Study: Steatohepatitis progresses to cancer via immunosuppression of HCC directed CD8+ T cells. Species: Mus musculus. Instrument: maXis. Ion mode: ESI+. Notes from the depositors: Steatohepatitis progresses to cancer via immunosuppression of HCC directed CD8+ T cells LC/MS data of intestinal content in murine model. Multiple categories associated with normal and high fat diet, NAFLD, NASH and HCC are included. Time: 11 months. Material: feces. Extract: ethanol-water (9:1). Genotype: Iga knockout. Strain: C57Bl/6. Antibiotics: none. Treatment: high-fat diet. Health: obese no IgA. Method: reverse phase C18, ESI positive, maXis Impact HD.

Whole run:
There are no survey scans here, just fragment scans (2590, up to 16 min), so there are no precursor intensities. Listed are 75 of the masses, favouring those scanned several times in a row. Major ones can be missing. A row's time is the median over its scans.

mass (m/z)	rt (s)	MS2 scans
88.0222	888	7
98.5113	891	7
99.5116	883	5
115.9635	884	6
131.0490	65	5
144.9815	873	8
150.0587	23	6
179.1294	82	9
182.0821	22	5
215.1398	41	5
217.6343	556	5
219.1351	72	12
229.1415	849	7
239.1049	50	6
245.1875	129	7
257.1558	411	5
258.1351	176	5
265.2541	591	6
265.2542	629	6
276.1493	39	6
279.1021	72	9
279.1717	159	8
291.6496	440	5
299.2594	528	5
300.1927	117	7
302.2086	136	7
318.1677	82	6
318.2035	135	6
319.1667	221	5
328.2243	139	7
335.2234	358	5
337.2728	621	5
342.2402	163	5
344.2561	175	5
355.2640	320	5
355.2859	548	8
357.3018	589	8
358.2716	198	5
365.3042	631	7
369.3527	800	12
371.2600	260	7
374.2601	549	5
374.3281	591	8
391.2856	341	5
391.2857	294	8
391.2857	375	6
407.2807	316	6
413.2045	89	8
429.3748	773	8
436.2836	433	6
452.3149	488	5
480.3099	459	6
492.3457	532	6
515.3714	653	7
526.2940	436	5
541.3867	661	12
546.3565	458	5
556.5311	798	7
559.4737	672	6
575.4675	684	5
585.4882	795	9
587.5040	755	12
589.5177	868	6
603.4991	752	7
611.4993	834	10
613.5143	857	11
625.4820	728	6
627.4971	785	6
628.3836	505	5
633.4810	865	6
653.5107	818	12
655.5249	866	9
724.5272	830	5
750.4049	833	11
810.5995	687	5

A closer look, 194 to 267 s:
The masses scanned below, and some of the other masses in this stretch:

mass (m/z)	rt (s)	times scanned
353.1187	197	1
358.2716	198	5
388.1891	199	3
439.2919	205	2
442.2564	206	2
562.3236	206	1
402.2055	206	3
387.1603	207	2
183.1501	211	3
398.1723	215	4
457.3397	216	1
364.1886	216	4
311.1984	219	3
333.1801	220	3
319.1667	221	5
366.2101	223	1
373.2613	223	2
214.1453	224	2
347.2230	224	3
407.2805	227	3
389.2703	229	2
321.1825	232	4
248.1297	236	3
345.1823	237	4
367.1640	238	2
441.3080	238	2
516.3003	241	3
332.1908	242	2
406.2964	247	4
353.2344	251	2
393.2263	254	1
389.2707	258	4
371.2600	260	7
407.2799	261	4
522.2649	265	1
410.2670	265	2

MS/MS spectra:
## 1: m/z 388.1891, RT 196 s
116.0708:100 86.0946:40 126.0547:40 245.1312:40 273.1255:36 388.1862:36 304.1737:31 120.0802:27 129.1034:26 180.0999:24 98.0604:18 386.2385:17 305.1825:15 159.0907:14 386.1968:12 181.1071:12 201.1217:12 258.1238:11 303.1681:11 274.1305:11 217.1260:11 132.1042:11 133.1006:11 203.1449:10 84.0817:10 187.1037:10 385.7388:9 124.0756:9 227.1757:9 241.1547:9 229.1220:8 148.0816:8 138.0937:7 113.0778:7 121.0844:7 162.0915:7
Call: Ion C20H26N3O5+, likely [M+H]+ of C20H25N3O5; structure open. This scan alone may not settle the call. (p = 0.92).
Ranked candidates for C20H25N3O5 [M+H]+: 18% O=CN1CCCC1C(=O)NC(Cc1ccccc1)C(=O)N1CCCC1C(=O)O (in silico); 82% not listed
Peak formulas, by exact mass: m/z 84.0817 C5H10N+; m/z 98.0604 C5H8NO+; m/z 116.0708 C5H10NO2+; m/z 120.0802 C8H10N+; m/z 124.0756 C7H10NO+; m/z 126.0547 C6H8NO2+; m/z 129.1034 C6H13N2O+; m/z 133.1006 C10H13+; m/z 159.0907 C10H11N2+; m/z 162.0915 C10H12NO+; m/z 181.1071 C7H17O5+; m/z 229.1220 C15H17O2+; m/z 241.1547 C12H21N2O3+; m/z 245.1312 C19H17+; m/z 258.1238 C14H16N3O2+; m/z 303.1681 C17H23N2O3+ (C3H3NO2 lost); m/z 388.1862 C20H26N3O5+ (precursor)

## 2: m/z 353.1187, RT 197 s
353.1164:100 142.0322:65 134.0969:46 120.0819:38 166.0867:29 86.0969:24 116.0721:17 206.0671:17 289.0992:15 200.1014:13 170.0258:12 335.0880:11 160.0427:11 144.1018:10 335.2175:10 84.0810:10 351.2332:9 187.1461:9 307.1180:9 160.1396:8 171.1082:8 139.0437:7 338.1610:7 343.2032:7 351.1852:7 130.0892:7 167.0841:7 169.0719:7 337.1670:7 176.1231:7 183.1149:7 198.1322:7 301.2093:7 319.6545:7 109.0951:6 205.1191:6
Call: Best ion formula, uncertain: C16H21N2O5S+. This scan alone may not settle the call. (p = 0.62).
Ranked candidates for C16H20N2O5S [M+H]+: 19% Benzylpenicilloic acid, CC1(C)SC(C(NC(=O)Cc2ccccc2)C(=O)O)NC1C(=O)O; 5% NC(CC(=O)O)C(=O)CCC(=S)NC(Cc1ccccc1)C(=O)O; 76% not listed
Peak formulas, by exact mass: m/z 84.0810 C5H10N+; m/z 86.0969 C5H12N+; m/z 120.0819 C8H10N+; m/z 134.0969 C9H12N+; m/z 142.0322 C6H8NOS+; m/z 144.1018 C7H14NO2+; m/z 160.0427 C6H10NO2S+; m/z 166.0867 C9H12NO2+; m/z 167.0841 C5H15N2O2S+; m/z 170.0258 C7H8NO2S+; m/z 205.1191 C8H17N2O4+; m/z 289.0992 C15H17N2O2S+ (CH2O2 + H2O lost); m/z 353.1164 C16H21N2O5S+ (precursor)

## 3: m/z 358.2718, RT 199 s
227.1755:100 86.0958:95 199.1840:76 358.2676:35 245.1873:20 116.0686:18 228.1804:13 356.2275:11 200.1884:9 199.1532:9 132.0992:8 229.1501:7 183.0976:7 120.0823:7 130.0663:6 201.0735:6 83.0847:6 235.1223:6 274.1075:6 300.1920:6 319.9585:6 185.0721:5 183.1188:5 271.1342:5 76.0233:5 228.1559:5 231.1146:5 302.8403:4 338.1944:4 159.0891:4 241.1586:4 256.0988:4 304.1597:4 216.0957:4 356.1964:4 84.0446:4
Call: Ion C18H36N3O4+, likely [M+H]+ of C18H35N3O4; structure open. This scan alone may not settle the call. (p = 0.91).
Peak formulas, by exact mass: m/z 83.0847 C6H11+; m/z 86.0958 C5H12N+; m/z 130.0663 C9H8N+; m/z 227.1755 C12H23N2O2+; m/z 245.1873 C12H25N2O3+; m/z 300.1920 C14H26N3O4+ (C4H10 lost); m/z 358.2676 C18H36N3O4+ (precursor)

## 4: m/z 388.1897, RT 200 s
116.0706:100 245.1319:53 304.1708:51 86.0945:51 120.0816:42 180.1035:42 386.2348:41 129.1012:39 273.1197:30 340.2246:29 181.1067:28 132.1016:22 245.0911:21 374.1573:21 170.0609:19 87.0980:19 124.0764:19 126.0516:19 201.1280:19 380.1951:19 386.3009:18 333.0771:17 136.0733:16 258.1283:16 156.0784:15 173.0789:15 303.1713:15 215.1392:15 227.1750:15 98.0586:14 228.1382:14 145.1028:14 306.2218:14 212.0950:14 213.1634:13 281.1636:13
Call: Ion C20H26N3O5+, likely [M+H]+ of C20H25N3O5; structure open. (p = 0.90). Likely class: Carboxylic acids and derivatives. This scan alone may not settle the call.
Ranked candidates for C20H25N3O5 [M+H]+: 18% O=CN1CCCC1C(=O)NC(Cc1ccccc1)C(=O)N1CCCC1C(=O)O (in silico); 82% not listed
Peak formulas, by exact mass: m/z 116.0706 C5H10NO2+; m/z 120.0816 C8H10N+; m/z 124.0764 C7H10NO+; m/z 129.1012 C6H13N2O+; m/z 132.1016 C6H14NO2+; m/z 170.0609 C11H8NO+; m/z 181.1067 C7H17O5+; m/z 201.1280 C14H17O+; m/z 213.1634 C16H21+; m/z 215.1392 C10H19N2O3+; m/z 228.1382 C15H18NO+; m/z 245.0911 C13H13N2O3+; m/z 245.1319 C19H17+; m/z 258.1283 C19H16N+; m/z 281.1636 C18H21N2O+; m/z 303.1713 C17H23N2O3+ (C3H3NO2 lost)

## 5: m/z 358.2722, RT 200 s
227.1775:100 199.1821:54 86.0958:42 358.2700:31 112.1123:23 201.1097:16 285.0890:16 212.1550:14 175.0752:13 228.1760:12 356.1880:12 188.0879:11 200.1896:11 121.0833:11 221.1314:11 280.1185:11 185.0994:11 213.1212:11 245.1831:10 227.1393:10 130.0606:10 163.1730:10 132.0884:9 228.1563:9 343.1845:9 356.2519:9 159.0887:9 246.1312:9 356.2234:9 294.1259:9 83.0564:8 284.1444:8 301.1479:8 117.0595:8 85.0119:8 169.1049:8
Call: Ion C18H36N3O4+, likely [M+H]+ of C18H35N3O4; structure open. This scan alone may not settle the call. (p = 0.90).
Peak formulas, by exact mass: m/z 86.0958 C5H12N+; m/z 112.1123 C7H14N+; m/z 130.0606 C4H8N3O2+; m/z 175.0752 C11H11O2+; m/z 199.1821 C11H23N2O+; m/z 227.1393 C11H19N2O3+; m/z 228.1760 C16H22N+; m/z 358.2700 C18H36N3O4+ (precursor)

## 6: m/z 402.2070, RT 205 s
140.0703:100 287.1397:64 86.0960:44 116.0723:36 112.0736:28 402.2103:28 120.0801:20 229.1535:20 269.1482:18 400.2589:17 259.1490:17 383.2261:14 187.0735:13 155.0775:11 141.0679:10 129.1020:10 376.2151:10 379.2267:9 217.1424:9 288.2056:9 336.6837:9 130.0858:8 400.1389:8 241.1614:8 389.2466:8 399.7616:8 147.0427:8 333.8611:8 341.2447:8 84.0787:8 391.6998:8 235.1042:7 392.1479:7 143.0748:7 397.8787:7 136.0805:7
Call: Ion C21H28N3O5+, likely [M+H]+ of C21H27N3O5; structure open. This scan alone may not settle the call. (p = 0.75).
Peak formulas, by exact mass: m/z 86.0960 C5H12N+; m/z 120.0801 C8H10N+; m/z 129.1020 C6H13N2O+; m/z 130.0858 C6H12NO2+; m/z 140.0703 C7H10NO2+; m/z 229.1535 C11H21N2O3+; m/z 259.1490 C20H19+; m/z 269.1482 C13H21N2O4+; m/z 287.1397 C16H19N2O3+; m/z 288.2056 C17H26N3O+

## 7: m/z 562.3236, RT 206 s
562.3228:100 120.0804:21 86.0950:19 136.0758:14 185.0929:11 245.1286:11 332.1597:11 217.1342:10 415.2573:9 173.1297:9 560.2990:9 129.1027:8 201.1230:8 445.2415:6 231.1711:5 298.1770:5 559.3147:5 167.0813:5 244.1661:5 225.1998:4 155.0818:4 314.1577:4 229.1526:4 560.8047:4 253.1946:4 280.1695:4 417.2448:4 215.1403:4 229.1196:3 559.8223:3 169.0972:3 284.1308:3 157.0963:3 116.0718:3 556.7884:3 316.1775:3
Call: Ion C28H44N5O7+, likely [M+H]+ of C28H43N5O7; structure open. (p = 0.89). Likely class: Polypeptides. This scan alone may not settle the call.
Peak formulas, by exact mass: m/z 116.0718 C5H10NO2+; m/z 120.0804 C8H10N+; m/z 129.1027 C6H13N2O+; m/z 136.0758 C8H10NO+; m/z 155.0818 C7H11N2O2+; m/z 157.0963 C7H13N2O2+; m/z 167.0813 C8H11N2O2+; m/z 169.0972 C8H13N2O2+; m/z 173.1297 C8H17N2O2+; m/z 185.0929 C8H13N2O3+; m/z 201.1230 C9H17N2O3+; m/z 215.1403 C10H19N2O3+; m/z 217.1342 C13H17N2O+; m/z 229.1196 C10H17N2O4+; m/z 231.1711 C11H23N2O3+; m/z 244.1661 C11H22N3O3+; m/z 245.1286 C14H17N2O2+; m/z 253.1946 C19H25+; m/z 280.1695 C19H22NO+; m/z 298.1770 C14H24N3O4+; m/z 332.1597 C17H22N3O4+; m/z 445.2415 C23H33N4O5+; m/z 562.3228 C28H44N5O7+ (precursor)

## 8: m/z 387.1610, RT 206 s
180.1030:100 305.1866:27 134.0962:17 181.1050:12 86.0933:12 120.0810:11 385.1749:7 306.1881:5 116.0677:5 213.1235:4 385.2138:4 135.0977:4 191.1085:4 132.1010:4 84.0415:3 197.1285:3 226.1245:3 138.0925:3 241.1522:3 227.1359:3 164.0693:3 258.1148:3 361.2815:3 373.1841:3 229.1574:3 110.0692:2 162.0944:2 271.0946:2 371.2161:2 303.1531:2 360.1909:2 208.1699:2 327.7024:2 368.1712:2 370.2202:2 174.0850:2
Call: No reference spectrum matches. No formula scored well. Low-mass fragments fit 134.0962 C9H12N+, 120.0810 C8H10N+.

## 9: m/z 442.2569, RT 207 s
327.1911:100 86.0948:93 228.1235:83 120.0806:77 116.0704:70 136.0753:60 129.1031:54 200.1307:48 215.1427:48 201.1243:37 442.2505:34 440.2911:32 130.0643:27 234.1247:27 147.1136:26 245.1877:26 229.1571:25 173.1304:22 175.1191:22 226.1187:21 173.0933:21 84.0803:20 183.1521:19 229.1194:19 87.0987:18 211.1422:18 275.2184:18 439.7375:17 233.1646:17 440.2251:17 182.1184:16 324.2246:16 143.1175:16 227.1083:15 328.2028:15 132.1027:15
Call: Tentatively COC(=O)CCC(=O)NC(CC(C)C)C(=O)NC(C(=O)N1CCCC1C(=O)O)C(C)C or a related isomer (C21H35N3O7, [M+H]+). This scan alone may not settle the call. (p = 0.51).
Ranked candidates for C21H35N3O7 [M+H]+: 9% COC(=O)CCC(=O)NC(CC(C)C)C(=O)NC(C(=O)N1CCCC1C(=O)O)C(C)C; 3% CC(C)CC(NC(=O)CCCC(=O)O)C(=O)NC(C(=O)N1CCCC1C(=O)O)C(C)C (in silico); 88% not listed
Peak formulas, by exact mass: m/z 84.0803 C5H10N+; m/z 116.0704 C5H10NO2+; m/z 120.0806 C8H10N+; m/z 129.1031 C6H13N2O+; m/z 130.0643 C9H8N+; m/z 132.1027 C6H14NO2+; m/z 136.0753 C8H10NO+; m/z 143.1175 C7H15N2O+; m/z 147.1136 C6H15N2O2+; m/z 173.0933 C7H13N2O3+; m/z 182.1184 C10H16NO2+; m/z 201.1243 C9H17N2O3+; m/z 215.1427 C15H19O+; m/z 226.1187 C10H16N3O3+; m/z 227.1083 C15H15O2+; m/z 228.1235 C11H18NO4+; m/z 229.1194 C10H17N2O4+; m/z 233.1646 C14H21N2O+; m/z 234.1247 C12H16N3O2+; m/z 245.1877 C12H25N2O3+; m/z 327.1911 C16H27N2O5+; m/z 328.2028 C19H26N3O2+; m/z 442.2505 C21H36N3O7+ (precursor)

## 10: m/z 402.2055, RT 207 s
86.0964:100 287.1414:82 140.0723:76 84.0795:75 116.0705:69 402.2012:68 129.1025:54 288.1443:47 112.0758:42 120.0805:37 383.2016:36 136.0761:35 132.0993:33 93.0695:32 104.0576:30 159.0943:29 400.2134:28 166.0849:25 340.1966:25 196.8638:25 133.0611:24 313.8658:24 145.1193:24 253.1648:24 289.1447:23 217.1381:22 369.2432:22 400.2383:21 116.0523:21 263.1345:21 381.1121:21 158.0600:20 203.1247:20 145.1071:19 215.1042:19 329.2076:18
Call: Ion C21H28N3O5+, likely [M+H]+ of C21H27N3O5; structure open. This scan alone may not settle the call. (p = 0.74).
Peak formulas, by exact mass: m/z 84.0795 C5H10N+; m/z 86.0964 C5H12N+; m/z 93.0695 C7H9+; m/z 112.0758 C6H10NO+; m/z 116.0705 C5H10NO2+; m/z 120.0805 C8H10N+; m/z 129.1025 C6H13N2O+; m/z 133.0611 C4H9N2O3+; m/z 136.0761 C8H10NO+; m/z 158.0600 C10H8NO+; m/z 215.1042 C9H15N2O4+; m/z 402.2012 C21H28N3O5+ (precursor)

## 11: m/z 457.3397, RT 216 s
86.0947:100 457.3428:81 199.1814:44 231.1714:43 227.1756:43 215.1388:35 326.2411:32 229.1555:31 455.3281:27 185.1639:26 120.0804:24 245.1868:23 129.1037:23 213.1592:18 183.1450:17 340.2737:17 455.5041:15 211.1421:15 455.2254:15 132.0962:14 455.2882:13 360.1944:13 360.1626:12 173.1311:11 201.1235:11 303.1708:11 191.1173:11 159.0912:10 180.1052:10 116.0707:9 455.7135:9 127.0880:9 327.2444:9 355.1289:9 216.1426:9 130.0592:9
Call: Ion C23H45N4O5+, likely [M+H]+ of C23H44N4O5; structure open. (p = 0.92).
Peak formulas, by exact mass: m/z 116.0707 C5H10NO2+; m/z 120.0804 C8H10N+; m/z 159.0912 C10H11N2+; m/z 185.1639 C10H21N2O+; m/z 191.1173 C11H15N2O+; m/z 199.1814 C11H23N2O+; m/z 201.1235 C9H17N2O3+; m/z 213.1592 C11H21N2O2+; m/z 215.1388 C10H19N2O3+; m/z 227.1756 C12H23N2O2+; m/z 229.1555 C11H21N2O3+; m/z 231.1714 C11H23N2O3+; m/z 245.1868 C12H25N2O3+; m/z 340.2737 C22H34N3+; m/z 457.3428 C23H45N4O5+ (precursor)

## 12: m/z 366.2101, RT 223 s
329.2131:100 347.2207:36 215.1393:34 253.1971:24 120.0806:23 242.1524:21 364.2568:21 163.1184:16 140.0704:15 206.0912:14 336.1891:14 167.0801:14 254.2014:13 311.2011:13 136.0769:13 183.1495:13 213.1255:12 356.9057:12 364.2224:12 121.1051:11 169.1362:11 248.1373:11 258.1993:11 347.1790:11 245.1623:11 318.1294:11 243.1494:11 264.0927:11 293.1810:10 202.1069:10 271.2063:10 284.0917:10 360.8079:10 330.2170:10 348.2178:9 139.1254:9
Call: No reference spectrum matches. No formula scored well. Low-mass fragments fit 136.0769 C8H10NO+, 120.0806 C8H10N+.

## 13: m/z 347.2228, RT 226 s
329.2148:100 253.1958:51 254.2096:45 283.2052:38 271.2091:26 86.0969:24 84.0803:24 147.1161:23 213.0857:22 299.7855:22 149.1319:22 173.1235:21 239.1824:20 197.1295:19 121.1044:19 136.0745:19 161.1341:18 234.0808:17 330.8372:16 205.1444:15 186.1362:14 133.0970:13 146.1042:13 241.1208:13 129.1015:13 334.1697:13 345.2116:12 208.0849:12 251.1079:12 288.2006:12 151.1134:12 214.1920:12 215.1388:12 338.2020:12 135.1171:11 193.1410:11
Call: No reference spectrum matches. No formula scored well. Neutral losses: CH2O2 + H2O to 283.2052. Low-mass fragments fit 135.1171 C10H15+, 86.0969 C5H12N+, 84.0803 C5H10N+.

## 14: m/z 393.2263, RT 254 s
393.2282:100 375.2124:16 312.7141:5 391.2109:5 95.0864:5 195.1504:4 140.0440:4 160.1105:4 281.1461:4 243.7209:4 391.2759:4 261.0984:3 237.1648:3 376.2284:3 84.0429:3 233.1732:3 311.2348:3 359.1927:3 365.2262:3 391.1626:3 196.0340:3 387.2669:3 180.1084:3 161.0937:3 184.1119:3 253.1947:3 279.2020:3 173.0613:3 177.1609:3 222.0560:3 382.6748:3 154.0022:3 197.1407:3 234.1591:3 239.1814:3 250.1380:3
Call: Tentatively 6-keto-PGF1a, CCCCCC(O)C=CC1C(O)CC(O)C1CC(=O)CCCCC(=O)O (C20H34O6, [M+Na]+).

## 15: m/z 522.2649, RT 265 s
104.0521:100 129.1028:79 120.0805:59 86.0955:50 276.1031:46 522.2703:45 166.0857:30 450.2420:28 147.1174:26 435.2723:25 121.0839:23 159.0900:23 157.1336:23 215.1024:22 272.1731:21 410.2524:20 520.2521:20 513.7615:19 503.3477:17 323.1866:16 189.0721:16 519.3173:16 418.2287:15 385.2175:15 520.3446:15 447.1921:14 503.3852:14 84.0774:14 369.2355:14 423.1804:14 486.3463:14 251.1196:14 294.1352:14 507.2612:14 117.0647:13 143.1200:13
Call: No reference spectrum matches. No formula scored well. Low-mass fragments fit 147.1174 C11H15+, 120.0805 C8H10N+, 117.0647 C4H9N2O2+, 86.0955 C5H12N+.

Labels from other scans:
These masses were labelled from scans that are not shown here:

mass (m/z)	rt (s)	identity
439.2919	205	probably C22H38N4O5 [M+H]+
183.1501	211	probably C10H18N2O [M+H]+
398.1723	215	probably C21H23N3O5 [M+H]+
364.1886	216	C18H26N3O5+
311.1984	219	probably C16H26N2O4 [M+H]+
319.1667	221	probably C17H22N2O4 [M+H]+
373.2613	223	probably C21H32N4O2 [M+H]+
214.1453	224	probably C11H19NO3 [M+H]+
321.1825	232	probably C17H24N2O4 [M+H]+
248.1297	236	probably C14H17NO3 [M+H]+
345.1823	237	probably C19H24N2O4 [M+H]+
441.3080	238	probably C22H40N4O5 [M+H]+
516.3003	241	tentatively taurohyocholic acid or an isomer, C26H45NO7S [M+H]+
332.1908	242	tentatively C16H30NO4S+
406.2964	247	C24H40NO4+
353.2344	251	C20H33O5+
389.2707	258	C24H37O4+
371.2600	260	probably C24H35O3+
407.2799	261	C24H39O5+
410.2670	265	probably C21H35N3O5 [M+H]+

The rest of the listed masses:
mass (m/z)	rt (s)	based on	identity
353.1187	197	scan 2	tentatively C16H21N2O5S+
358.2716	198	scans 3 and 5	probably C18H35N3O4 [M+H]+
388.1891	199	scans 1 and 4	probably C20H25N3O5 [M+H]+
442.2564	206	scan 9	tentatively COC(=O)CCC(=O)NC(CC(C)C)C(=O)NC(C(=O)N1CCCC1C(=O)O)C(C)C or an isomer, C21H35N3O7 [M+H]+
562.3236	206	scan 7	probably C28H43N5O7 [M+H]+
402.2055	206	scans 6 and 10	probably C21H27N3O5 [M+H]+
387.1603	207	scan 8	unknown
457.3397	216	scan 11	probably C23H44N4O5 [M+H]+
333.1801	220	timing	probably [M+Na]+ of the molecule that gives 311.1984 (C16H26N2O4)
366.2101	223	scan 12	unknown
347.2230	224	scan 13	unknown
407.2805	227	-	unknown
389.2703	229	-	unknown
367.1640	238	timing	probably [M+Na]+ of the molecule that gives 345.1823 (C19H24N2O4)
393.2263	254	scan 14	tentatively 6-keto-PGF1a, C20H34O6 [M+Na]+
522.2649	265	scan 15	unknown

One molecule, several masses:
- At 219 s, 2 masses probably come from one molecule, C16H26N2O4: 311.1984 [M+H]+ and 333.1801 [M+Na]+.
- At 237 s, 2 masses probably come from one molecule, C19H24N2O4: 345.1823 [M+H]+ and 367.1640 [M+Na]+.